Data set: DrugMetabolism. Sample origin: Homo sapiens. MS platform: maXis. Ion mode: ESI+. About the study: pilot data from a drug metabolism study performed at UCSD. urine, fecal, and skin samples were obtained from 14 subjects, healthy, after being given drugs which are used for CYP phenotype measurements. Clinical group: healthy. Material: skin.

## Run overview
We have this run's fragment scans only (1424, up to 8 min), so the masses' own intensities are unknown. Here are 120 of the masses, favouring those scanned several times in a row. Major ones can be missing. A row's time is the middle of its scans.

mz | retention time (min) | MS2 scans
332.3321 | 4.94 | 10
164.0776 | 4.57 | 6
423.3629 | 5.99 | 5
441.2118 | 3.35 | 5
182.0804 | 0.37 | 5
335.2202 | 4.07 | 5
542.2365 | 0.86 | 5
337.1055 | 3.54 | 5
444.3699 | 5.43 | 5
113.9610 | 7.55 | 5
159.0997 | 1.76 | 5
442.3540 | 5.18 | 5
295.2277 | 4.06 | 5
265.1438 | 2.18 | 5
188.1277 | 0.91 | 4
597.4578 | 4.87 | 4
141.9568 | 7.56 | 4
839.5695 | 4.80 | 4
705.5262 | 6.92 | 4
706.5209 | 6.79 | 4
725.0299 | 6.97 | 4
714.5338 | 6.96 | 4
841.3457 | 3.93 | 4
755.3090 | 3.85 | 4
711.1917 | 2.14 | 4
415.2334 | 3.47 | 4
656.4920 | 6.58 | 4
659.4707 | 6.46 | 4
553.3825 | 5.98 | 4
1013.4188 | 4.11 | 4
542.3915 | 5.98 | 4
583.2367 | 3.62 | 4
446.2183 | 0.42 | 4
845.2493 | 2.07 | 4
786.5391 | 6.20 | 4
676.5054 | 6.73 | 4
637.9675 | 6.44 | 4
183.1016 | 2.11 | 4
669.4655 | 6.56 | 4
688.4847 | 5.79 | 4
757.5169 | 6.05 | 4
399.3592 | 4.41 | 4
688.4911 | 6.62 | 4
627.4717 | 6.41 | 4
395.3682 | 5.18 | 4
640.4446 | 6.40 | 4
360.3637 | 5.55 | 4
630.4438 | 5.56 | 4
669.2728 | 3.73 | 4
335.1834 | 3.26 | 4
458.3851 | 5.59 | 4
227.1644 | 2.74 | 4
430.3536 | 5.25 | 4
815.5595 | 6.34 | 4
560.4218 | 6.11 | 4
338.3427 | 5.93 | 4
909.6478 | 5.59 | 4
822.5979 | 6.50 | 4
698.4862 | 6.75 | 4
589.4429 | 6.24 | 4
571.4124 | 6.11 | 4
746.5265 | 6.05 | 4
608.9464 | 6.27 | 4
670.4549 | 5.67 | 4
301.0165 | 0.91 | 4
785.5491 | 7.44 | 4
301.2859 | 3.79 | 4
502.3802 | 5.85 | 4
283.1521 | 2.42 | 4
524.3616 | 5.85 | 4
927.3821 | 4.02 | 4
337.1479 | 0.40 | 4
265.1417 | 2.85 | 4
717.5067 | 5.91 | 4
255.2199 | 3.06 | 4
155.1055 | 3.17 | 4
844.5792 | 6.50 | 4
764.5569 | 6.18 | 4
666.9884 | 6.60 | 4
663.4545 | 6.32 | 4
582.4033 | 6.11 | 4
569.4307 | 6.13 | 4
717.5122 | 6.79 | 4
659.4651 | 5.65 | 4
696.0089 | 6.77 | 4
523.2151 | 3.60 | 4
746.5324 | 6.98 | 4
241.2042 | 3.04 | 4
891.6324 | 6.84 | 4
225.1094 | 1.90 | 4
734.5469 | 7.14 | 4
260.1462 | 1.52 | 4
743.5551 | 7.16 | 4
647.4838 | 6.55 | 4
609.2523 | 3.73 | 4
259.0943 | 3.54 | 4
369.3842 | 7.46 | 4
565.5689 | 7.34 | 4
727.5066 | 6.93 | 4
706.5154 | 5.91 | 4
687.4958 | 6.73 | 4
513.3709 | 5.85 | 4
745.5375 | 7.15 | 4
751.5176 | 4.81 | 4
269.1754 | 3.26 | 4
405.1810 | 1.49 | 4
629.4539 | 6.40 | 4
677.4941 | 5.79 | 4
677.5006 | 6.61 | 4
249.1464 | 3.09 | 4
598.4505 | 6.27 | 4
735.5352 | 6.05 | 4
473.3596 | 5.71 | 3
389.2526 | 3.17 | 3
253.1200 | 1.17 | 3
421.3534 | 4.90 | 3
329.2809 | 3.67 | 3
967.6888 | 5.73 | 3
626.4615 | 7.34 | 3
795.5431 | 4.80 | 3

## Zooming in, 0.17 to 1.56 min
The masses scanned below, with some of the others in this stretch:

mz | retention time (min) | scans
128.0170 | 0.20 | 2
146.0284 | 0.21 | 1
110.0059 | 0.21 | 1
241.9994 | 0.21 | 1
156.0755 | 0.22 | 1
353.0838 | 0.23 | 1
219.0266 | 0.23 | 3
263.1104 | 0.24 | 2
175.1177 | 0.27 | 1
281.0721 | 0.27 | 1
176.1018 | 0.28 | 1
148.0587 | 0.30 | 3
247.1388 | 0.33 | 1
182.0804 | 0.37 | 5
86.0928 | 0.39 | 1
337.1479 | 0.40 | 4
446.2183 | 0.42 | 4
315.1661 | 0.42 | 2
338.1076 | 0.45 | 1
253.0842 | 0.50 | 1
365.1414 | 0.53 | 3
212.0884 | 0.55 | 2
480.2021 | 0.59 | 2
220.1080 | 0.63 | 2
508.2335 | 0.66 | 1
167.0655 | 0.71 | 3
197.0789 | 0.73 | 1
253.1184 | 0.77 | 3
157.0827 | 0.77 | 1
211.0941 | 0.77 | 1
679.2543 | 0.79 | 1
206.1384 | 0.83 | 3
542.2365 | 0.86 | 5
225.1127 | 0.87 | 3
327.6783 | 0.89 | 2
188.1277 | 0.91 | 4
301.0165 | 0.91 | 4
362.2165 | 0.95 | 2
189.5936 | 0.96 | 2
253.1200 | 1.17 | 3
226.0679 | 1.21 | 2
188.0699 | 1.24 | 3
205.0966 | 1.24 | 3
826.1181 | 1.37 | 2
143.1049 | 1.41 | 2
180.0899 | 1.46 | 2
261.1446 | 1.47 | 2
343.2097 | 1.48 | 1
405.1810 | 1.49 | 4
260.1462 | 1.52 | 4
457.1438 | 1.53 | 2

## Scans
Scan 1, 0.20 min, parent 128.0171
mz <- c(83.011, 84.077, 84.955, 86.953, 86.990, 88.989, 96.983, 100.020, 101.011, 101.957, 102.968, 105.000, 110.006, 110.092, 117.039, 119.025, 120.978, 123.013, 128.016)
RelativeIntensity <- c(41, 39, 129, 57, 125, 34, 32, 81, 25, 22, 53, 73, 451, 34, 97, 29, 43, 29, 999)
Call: [M+H]+ of C5H5NOS; best candidate, uncertain: Pyrithione, On1ccccc1=S. This scan alone may not settle the call.
Ranked candidates for C5H5NOS [M+H]+: Pyrithione, On1ccccc1=S: 0.62 | not listed: 0.38
Peaks: 86.990 = C3H3OS+ (loss of C2H3N) | 100.020 = C4H6NS+ (loss of CO) | 110.006 = C5H4NS+ (loss of H2O) | 128.016 = precursor

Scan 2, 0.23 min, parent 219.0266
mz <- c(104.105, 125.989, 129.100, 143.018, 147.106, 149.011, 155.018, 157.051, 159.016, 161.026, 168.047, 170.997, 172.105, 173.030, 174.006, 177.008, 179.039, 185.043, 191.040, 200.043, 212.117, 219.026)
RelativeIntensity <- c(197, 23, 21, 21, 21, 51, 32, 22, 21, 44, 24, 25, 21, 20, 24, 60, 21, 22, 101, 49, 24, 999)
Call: Formula: undetermined. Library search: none.

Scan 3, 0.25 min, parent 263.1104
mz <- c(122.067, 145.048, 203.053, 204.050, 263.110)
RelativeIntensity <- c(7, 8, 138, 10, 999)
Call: [M+Na]+ of C10H16N4O3; best candidate, uncertain: Anserine, Cn1cncc1CC(NC(=O)CCN)C(=O)O. This ion alone may not settle the call.
Peaks: 122.067 = C4H9N3Na+ | 145.048 = C5H6N4Na+ | 203.053 = C7H8N4NaO2+ (loss of C3H8O) | 263.110 = precursor

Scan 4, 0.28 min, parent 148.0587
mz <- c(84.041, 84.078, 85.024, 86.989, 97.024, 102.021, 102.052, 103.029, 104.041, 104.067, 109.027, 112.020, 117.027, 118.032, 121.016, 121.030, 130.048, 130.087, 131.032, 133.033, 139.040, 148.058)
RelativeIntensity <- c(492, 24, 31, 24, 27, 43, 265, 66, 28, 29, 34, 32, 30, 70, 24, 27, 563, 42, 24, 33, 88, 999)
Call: Neutral losses: H2O to 130.048, CH2O2 to 102.052. Formula: undetermined. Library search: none.

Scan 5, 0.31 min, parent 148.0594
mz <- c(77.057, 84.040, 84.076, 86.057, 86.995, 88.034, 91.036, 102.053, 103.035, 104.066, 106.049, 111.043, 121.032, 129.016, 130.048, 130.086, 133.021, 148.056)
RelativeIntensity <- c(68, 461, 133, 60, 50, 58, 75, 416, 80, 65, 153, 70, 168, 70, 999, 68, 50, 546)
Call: Neutral losses: H2O to 130.048, C2H2O to 106.049, CH2O2 to 102.053. Small ions: 106.049 C3H8NO3+. Formula: undetermined. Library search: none.

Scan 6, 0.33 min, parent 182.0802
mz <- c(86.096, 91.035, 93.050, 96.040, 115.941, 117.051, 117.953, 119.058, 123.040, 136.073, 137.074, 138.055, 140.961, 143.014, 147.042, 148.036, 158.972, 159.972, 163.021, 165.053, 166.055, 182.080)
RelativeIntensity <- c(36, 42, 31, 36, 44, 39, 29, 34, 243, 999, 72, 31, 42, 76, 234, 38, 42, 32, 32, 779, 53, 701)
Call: Ion C9H12NO3+, likely [M+H]+ of C9H11NO3; structure open. This scan alone may not settle the call.
Ranked candidates for C9H11NO3 [M+H]+: Tyrosine, NC(Cc1ccc(O)cc1)C(=O)O: 0.32 | not listed: 0.68
Peaks: 136.073 = C8H10NO+ (loss of CH2O2) | 147.042 = C9H7O2+ (loss of H2O + NH3) | 165.053 = C9H9O3+ (loss of NH3) | 182.080 = precursor

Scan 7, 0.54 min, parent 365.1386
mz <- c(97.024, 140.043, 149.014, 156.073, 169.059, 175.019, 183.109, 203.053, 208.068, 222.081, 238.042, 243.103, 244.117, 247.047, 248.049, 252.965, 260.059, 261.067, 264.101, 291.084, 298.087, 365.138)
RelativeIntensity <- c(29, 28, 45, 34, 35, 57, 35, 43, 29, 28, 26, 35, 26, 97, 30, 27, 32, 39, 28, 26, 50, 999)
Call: Tentative composition C20H22NaO5+. This ion alone may not settle the call.

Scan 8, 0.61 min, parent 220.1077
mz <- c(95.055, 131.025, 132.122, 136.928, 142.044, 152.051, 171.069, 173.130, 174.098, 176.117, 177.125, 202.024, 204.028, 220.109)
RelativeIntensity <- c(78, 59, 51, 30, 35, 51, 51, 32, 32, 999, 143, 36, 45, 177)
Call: Neutral losses: CO2 to 176.117. Candidate ion formulas, none certain: C11H14N3O2+ 0.19. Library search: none.

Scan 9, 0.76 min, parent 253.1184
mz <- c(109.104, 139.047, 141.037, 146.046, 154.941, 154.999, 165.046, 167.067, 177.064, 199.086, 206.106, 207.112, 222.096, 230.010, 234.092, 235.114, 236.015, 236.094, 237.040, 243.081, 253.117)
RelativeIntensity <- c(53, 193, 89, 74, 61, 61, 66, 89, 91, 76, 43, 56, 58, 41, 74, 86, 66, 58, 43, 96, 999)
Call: Tentative composition C12H17N2O4+. This scan alone may not settle the call.

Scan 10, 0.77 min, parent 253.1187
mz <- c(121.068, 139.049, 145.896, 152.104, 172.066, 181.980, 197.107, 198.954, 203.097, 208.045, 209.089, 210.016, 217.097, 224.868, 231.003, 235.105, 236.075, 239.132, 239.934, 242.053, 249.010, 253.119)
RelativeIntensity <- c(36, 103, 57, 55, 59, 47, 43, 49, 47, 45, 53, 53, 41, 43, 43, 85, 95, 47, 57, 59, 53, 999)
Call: Tentative composition C12H17N2O4+. This scan alone may not settle the call.

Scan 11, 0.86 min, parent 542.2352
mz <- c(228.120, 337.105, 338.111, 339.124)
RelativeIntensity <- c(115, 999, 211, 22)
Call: Candidate ion formulas, none certain: C29H36NO9+ 0.09. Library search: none.

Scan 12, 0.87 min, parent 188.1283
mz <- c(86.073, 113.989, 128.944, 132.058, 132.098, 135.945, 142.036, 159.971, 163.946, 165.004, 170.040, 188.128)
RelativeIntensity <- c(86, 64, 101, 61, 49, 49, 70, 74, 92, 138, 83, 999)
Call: Tentative composition C9H18NO3+. This ion alone may not settle the call.

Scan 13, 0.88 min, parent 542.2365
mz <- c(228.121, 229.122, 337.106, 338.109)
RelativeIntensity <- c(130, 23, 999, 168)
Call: Candidate ion formulas, none certain: C27H37NNaO9+ 0.08. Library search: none.

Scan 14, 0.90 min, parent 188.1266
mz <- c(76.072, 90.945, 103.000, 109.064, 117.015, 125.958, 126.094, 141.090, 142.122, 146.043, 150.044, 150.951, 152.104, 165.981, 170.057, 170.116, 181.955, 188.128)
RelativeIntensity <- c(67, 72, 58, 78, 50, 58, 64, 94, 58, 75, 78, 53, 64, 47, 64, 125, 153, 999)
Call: Tentative composition C9H18NO3+. This ion alone may not settle the call.

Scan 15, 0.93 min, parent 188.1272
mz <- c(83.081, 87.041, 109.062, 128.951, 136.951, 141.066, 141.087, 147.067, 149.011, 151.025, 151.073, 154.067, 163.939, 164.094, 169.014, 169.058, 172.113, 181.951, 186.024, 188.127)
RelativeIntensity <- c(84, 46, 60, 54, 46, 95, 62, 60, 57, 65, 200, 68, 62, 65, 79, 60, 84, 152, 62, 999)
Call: Tentative composition C9H18NO3+. This ion alone may not settle the call.

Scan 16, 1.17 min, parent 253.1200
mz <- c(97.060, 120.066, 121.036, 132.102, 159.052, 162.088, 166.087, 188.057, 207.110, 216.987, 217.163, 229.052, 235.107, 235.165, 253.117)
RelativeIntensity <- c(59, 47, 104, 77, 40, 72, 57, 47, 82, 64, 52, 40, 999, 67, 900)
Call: Ion C12H17N2O4+, likely [M+H]+ of C12H16N2O4; structure open. This scan alone may not settle the call.
Peaks: 120.066 = C4H10NO3+ | 132.102 = C6H14NO2+ | 207.110 = C11H15N2O2+ (loss of CH2O2) | 235.107 = C12H15N2O3+ (loss of H2O) | 253.117 = precursor

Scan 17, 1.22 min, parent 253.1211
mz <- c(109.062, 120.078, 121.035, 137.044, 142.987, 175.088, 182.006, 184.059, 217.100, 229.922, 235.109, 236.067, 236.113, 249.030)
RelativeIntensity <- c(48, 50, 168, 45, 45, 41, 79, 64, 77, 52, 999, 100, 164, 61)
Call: Neutral losses: H2O to 235.109. Candidate ion formulas, none certain: C10H22O5P+ 0.59; C9H21N2O4S+ 0.38. If right, neutral C10H21O5P, [M+H]+. If C10H22O5P+: fragment formulas: 235.109 C10H20O4P+, 217.100 C10H18O3P+. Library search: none.

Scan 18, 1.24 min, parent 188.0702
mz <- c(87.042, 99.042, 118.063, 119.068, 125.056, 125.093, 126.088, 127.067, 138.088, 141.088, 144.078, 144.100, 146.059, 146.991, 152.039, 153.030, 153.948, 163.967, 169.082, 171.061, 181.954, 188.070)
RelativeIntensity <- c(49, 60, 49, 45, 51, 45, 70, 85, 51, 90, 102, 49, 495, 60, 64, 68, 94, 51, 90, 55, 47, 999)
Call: The ion is C11H10NO2+.

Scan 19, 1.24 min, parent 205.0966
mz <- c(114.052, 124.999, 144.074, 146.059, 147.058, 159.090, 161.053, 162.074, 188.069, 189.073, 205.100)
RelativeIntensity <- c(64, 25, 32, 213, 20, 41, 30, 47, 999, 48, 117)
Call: [M+H]+ of C11H12N2O2, probably Tryptophan, NC(Cc1c[nH]c2ccccc12)C(=O)O. This scan alone may not settle the call.
Ranked candidates for C11H12N2O2 [M+H]+: Tryptophan, NC(Cc1c[nH]c2ccccc12)C(=O)O: 0.79 | not listed: 0.21
Peaks: 146.059 = C9H8NO+ (loss of C2H5NO) | 159.090 = C10H11N2+ tryptophan immonium | 188.069 = C11H10NO2+ (loss of NH3)

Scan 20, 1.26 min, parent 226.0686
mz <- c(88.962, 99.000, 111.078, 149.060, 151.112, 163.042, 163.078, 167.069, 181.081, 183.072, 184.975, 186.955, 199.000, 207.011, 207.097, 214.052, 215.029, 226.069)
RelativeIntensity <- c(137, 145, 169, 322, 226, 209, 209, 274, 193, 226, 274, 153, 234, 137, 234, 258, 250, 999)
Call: The ion is C8H13NNaO5+. This ion alone may not settle the call.

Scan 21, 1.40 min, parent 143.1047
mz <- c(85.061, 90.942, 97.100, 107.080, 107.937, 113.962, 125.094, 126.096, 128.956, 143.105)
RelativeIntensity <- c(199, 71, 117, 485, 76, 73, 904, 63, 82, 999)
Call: Neutral losses: H2O to 125.094, CH2O2 to 97.100. Small ions: 97.100 C7H13+. Formula: undetermined. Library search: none.

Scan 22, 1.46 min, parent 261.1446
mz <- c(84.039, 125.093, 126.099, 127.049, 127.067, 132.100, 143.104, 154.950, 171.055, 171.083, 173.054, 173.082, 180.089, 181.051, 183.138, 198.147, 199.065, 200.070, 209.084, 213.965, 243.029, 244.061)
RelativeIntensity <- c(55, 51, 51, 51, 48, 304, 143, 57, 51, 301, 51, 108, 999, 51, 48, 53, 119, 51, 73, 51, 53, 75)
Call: [M+H]+ of C11H20N2O5; a weak lead is gamma-Glutamylleucine, CC(C)CC(NC(=O)CCC(N)C(=O)O)C(=O)O or something close to it.
Ranked candidates for C11H20N2O5 [M+H]+: gamma-Glutamylleucine, CC(C)CC(NC(=O)CCC(N)C(=O)O)C(=O)O: 0.14 | gamma-Glu-Ile, CCC(C)C(NC(=O)CCC(N)C(=O)O)C(=O)O: 0.10 | 2-[[(4S)-4-amino-4-carboxybutanoyl]amino]hexanoic acid, CCCCC(NC(=O)CCC(N)C(=O)O)C(=O)O: 0.05 | not listed: 0.71
Peaks: 127.049 = C5H7N2O2+ | 132.100 = C6H14NO2+ | 173.054 = C6H9N2O4+ (loss of C5H12O)

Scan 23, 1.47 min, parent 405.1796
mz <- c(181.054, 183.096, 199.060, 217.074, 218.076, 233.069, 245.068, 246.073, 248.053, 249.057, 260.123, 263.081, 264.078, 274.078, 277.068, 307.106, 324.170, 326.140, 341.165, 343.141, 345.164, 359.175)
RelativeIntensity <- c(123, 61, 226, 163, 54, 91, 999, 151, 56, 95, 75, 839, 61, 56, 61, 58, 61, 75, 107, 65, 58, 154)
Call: Tentative composition C24H25N2O4+. This scan alone may not settle the call.
Peaks: 217.074 = C15H9N2+ | 233.069 = C15H9N2O+ | 245.068 = C16H9N2O+ | 263.081 = C16H11N2O2+ | 307.106 = C18H15N2O3+ (loss of C6H10O) | 341.165 = C23H21N2O+ (loss of CH2O2 + H2O) | 343.141 = C22H19N2O2+ (loss of C2H6O2) | 359.175 = C23H23N2O2+ (loss of CH2O2)

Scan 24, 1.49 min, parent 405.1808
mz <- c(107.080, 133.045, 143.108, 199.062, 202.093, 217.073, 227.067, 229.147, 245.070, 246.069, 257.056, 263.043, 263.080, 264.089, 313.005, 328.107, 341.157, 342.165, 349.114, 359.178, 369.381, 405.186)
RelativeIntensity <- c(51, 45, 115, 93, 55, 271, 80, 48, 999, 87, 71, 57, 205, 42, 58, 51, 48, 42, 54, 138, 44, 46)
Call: Tentative composition C24H25N2O4+.
Peaks: 107.080 = C3H11N2O2+ | 217.073 = C15H9N2+ | 227.067 = C14H11O3+ | 245.070 = C16H9N2O+ | 263.080 = C16H11N2O2+ | 349.114 = C20H17N2O4+ (loss of C4H8)

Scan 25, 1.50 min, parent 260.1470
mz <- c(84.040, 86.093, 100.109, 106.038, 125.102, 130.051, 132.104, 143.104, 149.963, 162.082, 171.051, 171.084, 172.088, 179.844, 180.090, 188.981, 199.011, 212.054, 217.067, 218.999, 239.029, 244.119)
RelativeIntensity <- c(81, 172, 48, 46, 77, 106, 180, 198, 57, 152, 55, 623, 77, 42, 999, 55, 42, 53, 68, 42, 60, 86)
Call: Tentative composition C12H22NO5+. This spectrum alone may not be enough to confirm it. Some main peaks are unassigned, so the spectrum may be mixed.

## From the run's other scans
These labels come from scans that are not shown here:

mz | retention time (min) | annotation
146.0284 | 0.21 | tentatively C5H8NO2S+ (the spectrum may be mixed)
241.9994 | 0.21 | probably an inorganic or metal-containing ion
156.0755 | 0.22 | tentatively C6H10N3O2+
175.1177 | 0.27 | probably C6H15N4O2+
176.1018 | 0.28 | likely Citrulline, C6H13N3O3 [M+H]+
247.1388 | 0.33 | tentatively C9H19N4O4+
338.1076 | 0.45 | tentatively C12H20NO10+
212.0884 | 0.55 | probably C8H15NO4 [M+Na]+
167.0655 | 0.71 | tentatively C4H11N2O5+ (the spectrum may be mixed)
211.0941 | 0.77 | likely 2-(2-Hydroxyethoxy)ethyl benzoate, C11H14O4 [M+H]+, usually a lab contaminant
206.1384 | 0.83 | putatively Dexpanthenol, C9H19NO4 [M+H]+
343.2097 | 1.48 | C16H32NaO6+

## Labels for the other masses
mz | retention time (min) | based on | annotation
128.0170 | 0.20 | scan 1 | tentatively Pyrithione, C5H5NOS [M+H]+
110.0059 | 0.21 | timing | probably [M+H-H2O]+ of the molecule that gives 128.0170 (tentatively Pyrithione)
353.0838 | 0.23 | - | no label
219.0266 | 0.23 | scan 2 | no label
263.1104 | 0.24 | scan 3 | tentatively Anserine, C10H16N4O3 [M+Na]+
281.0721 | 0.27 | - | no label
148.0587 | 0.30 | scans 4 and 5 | no label
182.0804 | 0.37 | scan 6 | probably C9H11NO3 [M+H]+
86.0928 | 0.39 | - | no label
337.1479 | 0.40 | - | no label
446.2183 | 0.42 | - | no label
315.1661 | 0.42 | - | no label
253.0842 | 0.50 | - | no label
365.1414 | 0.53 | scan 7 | tentatively C20H22NaO5+
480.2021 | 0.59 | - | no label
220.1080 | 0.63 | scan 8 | no label
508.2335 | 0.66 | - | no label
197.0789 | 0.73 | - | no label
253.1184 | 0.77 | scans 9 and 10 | tentatively C12H17N2O4+
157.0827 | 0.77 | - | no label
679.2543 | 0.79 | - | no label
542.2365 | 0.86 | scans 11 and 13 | no label
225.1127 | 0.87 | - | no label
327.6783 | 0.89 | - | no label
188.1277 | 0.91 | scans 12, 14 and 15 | tentatively C9H18NO3+
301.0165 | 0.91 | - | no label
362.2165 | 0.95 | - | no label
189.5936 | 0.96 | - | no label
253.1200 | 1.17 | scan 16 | probably C12H16N2O4 [M+H]+
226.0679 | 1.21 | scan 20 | probably C8H13NNaO5+
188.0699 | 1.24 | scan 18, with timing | probably [M+H-NH3]+ of the molecule that gives 205.0966 (likely Tryptophan)
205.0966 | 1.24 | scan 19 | likely Tryptophan, C11H12N2O2 [M+H]+
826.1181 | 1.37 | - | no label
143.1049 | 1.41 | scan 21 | no label
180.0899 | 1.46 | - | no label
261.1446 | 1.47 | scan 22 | tentatively gamma-Glutamylleucine or an isomer, C11H20N2O5 [M+H]+
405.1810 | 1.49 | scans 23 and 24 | tentatively C24H25N2O4+
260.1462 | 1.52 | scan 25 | tentatively C12H22NO5+ (the spectrum may be mixed)
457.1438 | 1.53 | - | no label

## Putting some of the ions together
- At 0.20 min, 2 masses probably come from one molecule, tentatively Pyrithione (C5H5NOS): 128.0170 [M+H]+ and 110.0059 [M+H-H2O]+.
- At 1.24 min, 2 masses probably come from one molecule, likely Tryptophan (C11H12N2O2): 205.0966 [M+H]+ and 188.0699 [M+H-NH3]+.